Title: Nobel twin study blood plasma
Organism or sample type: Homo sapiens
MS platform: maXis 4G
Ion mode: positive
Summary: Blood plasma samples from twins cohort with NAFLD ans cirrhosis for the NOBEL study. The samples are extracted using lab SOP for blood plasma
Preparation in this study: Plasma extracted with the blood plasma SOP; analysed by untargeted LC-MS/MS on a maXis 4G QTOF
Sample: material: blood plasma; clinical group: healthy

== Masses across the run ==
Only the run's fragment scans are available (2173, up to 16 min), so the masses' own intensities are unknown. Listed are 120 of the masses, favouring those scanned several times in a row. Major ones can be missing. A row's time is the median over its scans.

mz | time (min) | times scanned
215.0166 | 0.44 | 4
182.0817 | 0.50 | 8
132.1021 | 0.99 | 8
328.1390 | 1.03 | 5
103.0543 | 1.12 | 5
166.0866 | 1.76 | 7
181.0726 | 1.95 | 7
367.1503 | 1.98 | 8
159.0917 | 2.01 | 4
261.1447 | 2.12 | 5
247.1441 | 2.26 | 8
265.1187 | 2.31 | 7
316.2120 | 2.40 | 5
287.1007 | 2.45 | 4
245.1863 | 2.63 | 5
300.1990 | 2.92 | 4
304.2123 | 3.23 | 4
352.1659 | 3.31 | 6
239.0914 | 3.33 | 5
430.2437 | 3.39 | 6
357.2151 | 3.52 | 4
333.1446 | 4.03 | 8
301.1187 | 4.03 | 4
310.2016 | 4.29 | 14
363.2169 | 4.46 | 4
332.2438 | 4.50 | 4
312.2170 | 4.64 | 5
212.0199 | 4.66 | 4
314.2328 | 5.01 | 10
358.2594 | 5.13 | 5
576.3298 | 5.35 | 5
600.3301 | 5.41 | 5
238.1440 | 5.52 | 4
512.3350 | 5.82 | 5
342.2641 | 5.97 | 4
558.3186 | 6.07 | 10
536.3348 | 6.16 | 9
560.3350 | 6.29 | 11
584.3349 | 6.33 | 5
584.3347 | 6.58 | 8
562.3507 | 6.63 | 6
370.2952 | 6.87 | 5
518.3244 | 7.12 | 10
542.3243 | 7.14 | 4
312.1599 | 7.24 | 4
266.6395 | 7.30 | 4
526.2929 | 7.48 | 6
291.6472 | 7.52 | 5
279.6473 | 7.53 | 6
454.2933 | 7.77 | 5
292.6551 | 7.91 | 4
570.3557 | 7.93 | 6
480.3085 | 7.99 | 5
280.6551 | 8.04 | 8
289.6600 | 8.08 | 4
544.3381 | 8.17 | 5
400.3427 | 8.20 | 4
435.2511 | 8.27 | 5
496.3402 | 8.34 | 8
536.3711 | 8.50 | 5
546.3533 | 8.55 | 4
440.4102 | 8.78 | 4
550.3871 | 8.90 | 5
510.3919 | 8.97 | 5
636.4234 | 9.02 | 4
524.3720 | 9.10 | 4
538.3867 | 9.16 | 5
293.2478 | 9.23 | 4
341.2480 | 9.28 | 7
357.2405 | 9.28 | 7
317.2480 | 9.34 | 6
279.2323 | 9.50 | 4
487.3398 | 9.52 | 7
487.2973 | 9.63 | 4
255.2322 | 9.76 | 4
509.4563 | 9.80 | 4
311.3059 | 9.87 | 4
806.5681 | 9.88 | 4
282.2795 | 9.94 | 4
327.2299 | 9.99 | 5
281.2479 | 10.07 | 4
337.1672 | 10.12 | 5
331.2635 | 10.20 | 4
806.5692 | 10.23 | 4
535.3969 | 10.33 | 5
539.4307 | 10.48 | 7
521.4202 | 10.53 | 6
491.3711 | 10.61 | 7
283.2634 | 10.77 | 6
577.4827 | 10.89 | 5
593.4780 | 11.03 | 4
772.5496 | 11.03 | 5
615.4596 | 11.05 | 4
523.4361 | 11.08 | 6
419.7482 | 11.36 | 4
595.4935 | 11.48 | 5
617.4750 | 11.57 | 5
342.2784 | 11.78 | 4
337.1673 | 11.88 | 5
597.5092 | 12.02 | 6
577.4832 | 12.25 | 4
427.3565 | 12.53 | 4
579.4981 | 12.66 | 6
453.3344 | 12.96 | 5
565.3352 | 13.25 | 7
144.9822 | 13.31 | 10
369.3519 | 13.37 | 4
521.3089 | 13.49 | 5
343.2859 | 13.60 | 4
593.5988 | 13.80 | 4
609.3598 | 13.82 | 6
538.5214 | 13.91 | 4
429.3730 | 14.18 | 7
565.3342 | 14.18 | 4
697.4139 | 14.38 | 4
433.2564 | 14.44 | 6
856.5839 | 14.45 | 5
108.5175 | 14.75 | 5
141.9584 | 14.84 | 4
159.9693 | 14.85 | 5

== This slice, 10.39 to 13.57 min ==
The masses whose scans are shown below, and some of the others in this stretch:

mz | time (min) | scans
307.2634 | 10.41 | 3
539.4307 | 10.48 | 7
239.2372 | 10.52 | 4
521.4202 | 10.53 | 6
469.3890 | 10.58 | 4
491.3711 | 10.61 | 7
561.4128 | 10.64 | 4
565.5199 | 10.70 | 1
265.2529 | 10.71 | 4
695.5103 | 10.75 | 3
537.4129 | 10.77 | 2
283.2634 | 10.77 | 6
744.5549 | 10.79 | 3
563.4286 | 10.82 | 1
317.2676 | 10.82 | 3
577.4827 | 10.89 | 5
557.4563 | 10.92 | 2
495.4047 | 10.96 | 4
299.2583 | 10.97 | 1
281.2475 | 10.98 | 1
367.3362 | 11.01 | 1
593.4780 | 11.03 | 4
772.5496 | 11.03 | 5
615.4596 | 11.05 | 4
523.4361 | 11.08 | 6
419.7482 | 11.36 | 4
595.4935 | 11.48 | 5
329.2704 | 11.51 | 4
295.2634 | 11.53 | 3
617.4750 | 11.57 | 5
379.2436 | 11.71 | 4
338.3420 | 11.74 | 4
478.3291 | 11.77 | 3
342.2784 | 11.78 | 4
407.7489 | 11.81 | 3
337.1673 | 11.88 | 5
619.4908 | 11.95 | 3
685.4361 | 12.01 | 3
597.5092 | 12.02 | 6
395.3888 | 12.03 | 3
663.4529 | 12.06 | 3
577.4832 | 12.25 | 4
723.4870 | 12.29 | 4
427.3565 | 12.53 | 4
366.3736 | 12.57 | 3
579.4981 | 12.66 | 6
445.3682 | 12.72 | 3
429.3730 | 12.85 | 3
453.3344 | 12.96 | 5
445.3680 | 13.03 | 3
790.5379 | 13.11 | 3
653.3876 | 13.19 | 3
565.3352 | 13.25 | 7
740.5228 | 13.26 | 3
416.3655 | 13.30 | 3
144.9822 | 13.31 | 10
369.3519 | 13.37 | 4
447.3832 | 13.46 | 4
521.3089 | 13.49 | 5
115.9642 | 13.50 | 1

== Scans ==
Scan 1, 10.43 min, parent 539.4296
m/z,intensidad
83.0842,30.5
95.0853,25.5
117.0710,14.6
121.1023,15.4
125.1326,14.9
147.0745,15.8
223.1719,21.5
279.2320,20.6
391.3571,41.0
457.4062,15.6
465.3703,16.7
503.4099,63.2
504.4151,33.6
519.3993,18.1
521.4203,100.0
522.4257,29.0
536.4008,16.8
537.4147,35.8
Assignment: Fragment formulas: 521.4203 C32H57O5+, 503.4099 C32H55O4+, 391.3571 C26H47O2+. Ion formula probably C32H59O6+.

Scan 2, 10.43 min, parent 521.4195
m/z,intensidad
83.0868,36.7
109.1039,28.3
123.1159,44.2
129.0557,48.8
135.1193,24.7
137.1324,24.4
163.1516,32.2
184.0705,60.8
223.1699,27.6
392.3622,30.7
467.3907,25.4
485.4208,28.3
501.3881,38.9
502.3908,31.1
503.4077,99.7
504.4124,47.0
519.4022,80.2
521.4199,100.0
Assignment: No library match. No formula scored well. Neutral losses: H2O to 503.4077. Small ions: 137.1324 C10H17+.

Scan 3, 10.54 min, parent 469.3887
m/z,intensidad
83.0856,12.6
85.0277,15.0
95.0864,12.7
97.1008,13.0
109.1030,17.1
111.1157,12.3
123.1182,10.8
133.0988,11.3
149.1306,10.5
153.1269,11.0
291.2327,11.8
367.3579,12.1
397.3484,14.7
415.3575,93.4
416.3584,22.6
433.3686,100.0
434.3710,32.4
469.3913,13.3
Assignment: Fragments: 433.3686 C28H49O3+, 415.3575 C28H47O2+, 97.1008 C7H13+, 95.0864 C7H11+, 85.0277 C4H5O2+, 83.0856 C6H11+. Ion formula probably C28H53O5+.

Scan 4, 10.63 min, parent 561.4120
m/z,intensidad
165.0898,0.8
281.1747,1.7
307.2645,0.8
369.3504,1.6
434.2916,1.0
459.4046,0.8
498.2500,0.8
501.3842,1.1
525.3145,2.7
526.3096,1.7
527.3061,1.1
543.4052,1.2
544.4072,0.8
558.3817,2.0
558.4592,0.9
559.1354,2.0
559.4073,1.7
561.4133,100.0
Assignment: Composition C32H58NaO6+; not identified further. This ion alone may not settle the call.

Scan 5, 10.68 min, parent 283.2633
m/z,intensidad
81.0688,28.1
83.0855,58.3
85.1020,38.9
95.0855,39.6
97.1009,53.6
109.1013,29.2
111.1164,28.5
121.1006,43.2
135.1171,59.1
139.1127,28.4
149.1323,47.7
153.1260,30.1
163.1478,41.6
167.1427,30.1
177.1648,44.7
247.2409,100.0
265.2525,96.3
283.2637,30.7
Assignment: Assigned ions: 265.2525 C18H33O+, 135.1171 C10H15+, 97.1009 C7H13+, 83.0855 C6H11+. Composition C18H35O2+; not identified further.

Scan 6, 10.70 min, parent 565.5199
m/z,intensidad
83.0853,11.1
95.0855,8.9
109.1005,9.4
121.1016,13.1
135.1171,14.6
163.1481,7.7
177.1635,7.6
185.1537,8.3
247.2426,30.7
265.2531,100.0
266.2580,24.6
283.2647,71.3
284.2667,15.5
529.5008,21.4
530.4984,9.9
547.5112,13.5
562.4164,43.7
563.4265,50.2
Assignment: Fragment formulas: 265.2531 C18H33O+, 247.2426 C18H31+, 135.1171 C10H15+, 121.1016 C9H13+. Composition C36H69O4+; not identified further.

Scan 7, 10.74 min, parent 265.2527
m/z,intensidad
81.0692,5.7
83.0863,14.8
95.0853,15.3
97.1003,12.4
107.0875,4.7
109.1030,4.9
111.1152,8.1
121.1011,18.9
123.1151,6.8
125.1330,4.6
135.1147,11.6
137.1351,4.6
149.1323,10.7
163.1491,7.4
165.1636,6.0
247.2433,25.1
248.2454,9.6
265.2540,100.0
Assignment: Peaks explained: 163.1491 C12H19+, 149.1323 C11H17+, 121.1011 C9H13+, 97.1003 C7H13+, 95.0853 C7H11+, 83.0863 C6H11+. Composition C18H33O+; not identified further. Likely class: Fatty Acyls.

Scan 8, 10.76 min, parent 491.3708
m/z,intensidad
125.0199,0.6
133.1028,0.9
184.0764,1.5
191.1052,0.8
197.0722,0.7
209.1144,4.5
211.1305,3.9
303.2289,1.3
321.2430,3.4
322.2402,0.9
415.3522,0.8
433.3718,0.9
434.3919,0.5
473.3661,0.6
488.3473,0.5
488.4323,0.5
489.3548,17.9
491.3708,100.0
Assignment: Peaks explained: 211.1305 C10H20NaO3+, 209.1144 C10H18NaO3+. C28H52NaO5+; most likely C28H52O5 as [M+Na]+. No structure assigned.

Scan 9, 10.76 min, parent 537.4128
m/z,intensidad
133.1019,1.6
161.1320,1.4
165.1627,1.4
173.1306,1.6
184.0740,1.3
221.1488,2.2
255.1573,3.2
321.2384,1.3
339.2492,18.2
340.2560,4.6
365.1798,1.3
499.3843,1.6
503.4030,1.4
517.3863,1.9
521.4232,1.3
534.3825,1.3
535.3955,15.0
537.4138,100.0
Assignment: C30H58NaO6+; most likely C30H58O6 as [M+Na]+. No structure assigned.

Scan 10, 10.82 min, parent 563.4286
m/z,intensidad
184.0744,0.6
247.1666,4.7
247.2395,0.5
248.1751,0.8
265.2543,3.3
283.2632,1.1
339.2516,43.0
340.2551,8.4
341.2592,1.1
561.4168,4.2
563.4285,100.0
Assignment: Ion formula probably C32H60NaO6+.

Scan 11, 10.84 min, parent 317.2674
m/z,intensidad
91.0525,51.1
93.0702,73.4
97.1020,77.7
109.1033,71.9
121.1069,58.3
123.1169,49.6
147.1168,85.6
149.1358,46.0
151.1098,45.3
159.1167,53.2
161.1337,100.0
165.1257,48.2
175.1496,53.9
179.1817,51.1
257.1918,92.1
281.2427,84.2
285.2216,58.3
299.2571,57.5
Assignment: Composition C18H37O4+; not identified further. A better scan would help confirm this. Much of the strong signal is not assigned to this ion.

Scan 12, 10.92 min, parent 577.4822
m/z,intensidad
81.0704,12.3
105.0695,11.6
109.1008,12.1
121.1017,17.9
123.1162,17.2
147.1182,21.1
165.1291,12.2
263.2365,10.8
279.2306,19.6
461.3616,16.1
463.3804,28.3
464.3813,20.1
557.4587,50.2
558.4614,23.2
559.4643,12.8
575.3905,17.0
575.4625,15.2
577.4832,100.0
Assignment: Composition C36H65O5+; not identified further. A better scan would help confirm this.

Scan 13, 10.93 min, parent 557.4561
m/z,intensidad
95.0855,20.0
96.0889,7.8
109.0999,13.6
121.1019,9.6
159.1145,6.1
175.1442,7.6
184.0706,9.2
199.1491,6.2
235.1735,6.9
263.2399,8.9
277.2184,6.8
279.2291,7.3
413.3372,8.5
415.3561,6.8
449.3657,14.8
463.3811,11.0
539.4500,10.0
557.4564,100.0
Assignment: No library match. No formula scored well. Small ions: 95.0855 C7H11+.

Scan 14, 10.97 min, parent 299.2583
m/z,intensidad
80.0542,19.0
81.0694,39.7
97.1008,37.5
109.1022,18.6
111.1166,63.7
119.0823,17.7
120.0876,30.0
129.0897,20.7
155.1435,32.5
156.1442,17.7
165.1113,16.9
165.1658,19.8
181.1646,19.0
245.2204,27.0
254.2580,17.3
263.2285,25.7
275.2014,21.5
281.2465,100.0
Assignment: Fragment formulas: 281.2465 C18H33O2+, 111.1166 C8H15+, 97.1008 C7H13+, 81.0694 C6H9+. Composition C18H35O3+; not identified further. Much of the strong signal is not assigned to this ion.

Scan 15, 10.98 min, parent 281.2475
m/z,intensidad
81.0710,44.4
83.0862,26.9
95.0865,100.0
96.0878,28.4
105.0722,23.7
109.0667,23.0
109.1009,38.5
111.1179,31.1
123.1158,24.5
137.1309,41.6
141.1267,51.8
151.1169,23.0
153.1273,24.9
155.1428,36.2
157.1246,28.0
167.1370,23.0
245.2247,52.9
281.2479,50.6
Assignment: Fragments: 141.1267 C9H17O+, 109.1009 C8H13+. Composition C18H33O2+; not identified further.

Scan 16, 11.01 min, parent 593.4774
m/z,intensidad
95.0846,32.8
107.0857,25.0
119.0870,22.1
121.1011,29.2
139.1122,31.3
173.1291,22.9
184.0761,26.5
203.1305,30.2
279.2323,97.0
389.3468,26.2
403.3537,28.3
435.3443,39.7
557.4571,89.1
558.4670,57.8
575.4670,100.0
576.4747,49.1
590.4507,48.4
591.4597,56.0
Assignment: Ion formula probably C36H65O6+.

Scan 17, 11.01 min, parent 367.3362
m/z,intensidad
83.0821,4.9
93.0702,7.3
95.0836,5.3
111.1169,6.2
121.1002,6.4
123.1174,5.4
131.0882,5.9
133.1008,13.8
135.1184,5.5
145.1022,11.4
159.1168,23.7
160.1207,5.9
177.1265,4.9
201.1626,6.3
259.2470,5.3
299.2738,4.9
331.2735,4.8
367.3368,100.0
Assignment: Fragments: 159.1168 C12H15+, 133.1008 C10H13+, 111.1169 C8H15+, 93.0702 C7H9+. Ion formula probably C27H43+.

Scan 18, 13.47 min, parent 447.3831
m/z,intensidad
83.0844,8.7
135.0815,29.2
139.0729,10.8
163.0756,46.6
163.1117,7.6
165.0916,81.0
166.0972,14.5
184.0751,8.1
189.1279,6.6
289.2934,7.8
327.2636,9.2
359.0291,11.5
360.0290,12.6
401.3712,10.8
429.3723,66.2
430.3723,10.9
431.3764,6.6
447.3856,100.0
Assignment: Fragment formulas: 429.3723 C29H49O2+, 189.1279 C13H17O+, 165.0916 C10H13O2+, 163.1117 C11H15O+, 163.0756 C10H11O2+, 135.0815 C9H11O+. C29H51O3+; most likely C29H50O3 as [M+H]+. No structure assigned. Likely class: Prenol lipids.
Ranked candidates for C29H50O3 [M+H]+:
  Tocopherylquinone, CC1=C(C)C(=O)C(CCC(C)(O)CCCC(C)CCCC(C)CCCC(C)C)=C(C)C1=O (0.25)
  Cc1c(C)c2c(c(C)c1O)CCC(C)(CCCC(C)CC(O)CC(C)CCCC(C)C)O2 (0.11)
  Cc1c(O)c(C)c2c(c1CO)OC(C)(CCCC(C)CCCC(C)CCCC(C)C)CC2 (0.11)
  Cc1c(C)c2c(c(C)c1O)CCC(C)(CCCC(C)CCCC(C)CCC(O)C(C)C)O2 (0.10)
  Cc1c(C)c2c(c(C)c1O)CCC(C)(CCCCCCCCCCCCCCCCO)O2 (0.10)
  none of these (0.33)

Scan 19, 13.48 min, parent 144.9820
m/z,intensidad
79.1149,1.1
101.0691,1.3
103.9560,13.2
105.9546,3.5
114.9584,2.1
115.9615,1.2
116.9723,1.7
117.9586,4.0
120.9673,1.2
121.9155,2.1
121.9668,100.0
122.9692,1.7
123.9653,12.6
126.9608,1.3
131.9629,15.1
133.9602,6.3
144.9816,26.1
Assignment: Reads as inorganic or metal-containing ion.

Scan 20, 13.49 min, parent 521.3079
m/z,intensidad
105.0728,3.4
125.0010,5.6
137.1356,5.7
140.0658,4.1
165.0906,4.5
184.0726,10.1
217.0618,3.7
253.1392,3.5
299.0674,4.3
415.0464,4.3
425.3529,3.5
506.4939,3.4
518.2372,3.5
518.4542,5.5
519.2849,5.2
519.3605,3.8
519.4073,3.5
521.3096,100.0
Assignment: Reads as siloxane background ion. A better scan would help confirm this.

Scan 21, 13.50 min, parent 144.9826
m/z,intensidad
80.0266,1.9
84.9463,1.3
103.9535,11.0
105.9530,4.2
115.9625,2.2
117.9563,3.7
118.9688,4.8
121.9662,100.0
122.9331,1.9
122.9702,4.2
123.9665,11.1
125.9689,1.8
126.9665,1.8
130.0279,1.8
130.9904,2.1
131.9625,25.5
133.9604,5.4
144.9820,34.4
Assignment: Reads as inorganic or metal-containing ion.

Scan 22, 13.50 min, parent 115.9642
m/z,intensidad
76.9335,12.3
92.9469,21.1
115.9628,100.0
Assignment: Reads as inorganic or metal-containing ion. A better scan would help confirm this.

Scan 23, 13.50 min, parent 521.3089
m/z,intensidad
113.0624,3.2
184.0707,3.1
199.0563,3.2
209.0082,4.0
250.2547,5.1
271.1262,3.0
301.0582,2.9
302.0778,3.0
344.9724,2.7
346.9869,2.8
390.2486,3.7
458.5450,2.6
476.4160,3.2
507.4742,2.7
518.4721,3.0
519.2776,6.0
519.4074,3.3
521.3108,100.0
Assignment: Reads as siloxane background ion. A better scan would help confirm this.

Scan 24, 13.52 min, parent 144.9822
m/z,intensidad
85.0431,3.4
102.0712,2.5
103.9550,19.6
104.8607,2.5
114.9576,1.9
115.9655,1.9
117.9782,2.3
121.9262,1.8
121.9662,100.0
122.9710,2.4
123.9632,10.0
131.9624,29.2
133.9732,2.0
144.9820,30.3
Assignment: Reads as inorganic or metal-containing ion.

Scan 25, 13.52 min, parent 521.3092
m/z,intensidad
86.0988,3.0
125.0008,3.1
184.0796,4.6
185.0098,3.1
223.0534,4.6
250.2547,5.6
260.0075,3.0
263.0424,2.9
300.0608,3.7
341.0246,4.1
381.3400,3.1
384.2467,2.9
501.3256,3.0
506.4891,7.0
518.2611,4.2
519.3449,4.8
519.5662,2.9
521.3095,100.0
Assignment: Reads as siloxane background ion. A better scan would help confirm this.

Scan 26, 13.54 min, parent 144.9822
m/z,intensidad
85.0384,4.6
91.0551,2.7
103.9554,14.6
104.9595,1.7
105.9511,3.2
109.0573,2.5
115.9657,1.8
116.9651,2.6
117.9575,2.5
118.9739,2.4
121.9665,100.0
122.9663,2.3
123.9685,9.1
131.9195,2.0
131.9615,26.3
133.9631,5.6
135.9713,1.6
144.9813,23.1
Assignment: Reads as inorganic or metal-containing ion.

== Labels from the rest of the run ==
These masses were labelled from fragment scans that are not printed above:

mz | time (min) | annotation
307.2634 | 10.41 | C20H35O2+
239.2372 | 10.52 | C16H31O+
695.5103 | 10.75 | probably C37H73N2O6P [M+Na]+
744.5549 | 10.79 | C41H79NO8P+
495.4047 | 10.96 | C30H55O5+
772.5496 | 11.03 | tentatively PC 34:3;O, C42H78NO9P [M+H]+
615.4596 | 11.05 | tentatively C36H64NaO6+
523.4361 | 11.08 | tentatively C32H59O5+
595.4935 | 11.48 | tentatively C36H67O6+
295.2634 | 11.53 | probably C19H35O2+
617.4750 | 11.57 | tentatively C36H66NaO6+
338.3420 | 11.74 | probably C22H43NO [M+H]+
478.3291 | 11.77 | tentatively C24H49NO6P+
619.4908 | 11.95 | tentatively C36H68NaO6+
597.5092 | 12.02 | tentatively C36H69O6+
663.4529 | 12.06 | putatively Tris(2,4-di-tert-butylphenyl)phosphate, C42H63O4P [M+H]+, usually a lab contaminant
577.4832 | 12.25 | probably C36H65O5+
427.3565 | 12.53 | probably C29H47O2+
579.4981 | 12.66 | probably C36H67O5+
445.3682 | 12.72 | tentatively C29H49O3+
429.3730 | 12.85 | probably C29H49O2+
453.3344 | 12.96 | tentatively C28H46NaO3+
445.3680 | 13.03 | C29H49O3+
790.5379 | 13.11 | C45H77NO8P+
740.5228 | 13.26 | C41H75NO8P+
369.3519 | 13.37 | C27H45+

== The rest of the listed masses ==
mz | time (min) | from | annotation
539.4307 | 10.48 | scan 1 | tentatively C32H59O6+
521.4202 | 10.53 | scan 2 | no label
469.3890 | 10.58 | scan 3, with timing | probably [M+H]+ of the molecule that gives 491.3711 (C28H52O5)
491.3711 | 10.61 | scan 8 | probably C28H52O5 [M+Na]+
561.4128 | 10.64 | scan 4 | probably C32H58NaO6+
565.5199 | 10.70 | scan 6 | probably C36H69O4+
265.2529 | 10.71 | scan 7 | C18H33O+
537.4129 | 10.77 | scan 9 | probably C30H58O6 [M+Na]+
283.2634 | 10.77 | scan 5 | C18H35O2+
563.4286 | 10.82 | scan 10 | tentatively C32H60NaO6+
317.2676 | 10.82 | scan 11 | probably C18H37O4+ (the spectrum may be mixed)
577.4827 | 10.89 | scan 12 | probably C36H65O5+
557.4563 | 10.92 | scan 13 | no label
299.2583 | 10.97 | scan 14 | probably C18H35O3+ (the spectrum may be mixed)
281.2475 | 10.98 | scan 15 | probably C18H33O2+
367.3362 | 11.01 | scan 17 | tentatively C27H43+
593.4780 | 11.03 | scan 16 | tentatively C36H65O6+
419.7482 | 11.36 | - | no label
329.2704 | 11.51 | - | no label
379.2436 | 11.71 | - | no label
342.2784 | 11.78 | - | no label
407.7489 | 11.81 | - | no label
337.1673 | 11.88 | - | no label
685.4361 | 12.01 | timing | probably [M+Na]+ of the molecule that gives 663.4529 (putatively Tris(2,4-di-tert-butylphenyl)phosphate), usually a lab contaminant
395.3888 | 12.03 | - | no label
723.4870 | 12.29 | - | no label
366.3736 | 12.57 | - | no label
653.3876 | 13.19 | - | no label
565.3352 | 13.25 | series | likely a PEG-type polymer or detergent, one of a series with steps of C2H4O
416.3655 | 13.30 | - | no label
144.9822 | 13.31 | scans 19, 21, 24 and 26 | probably an inorganic or metal-containing ion
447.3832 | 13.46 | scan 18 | probably C29H50O3 [M+H]+
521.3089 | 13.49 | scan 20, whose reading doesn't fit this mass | likely a PEG-type polymer or detergent, one of a series with steps of C2H4O
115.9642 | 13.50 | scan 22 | probably an inorganic or metal-containing ion

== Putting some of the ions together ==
- At 10.61 min, 2 masses probably come from one molecule, C28H52O5: 491.3711 [M+Na]+ and 469.3890 [M+H]+.
- At 12.06 min, 2 masses probably come from one molecule, putatively Tris(2,4-di-tert-butylphenyl)phosphate (C42H63O4P), usually a lab contaminant: 663.4529 [M+H]+ and 685.4361 [M+Na]+.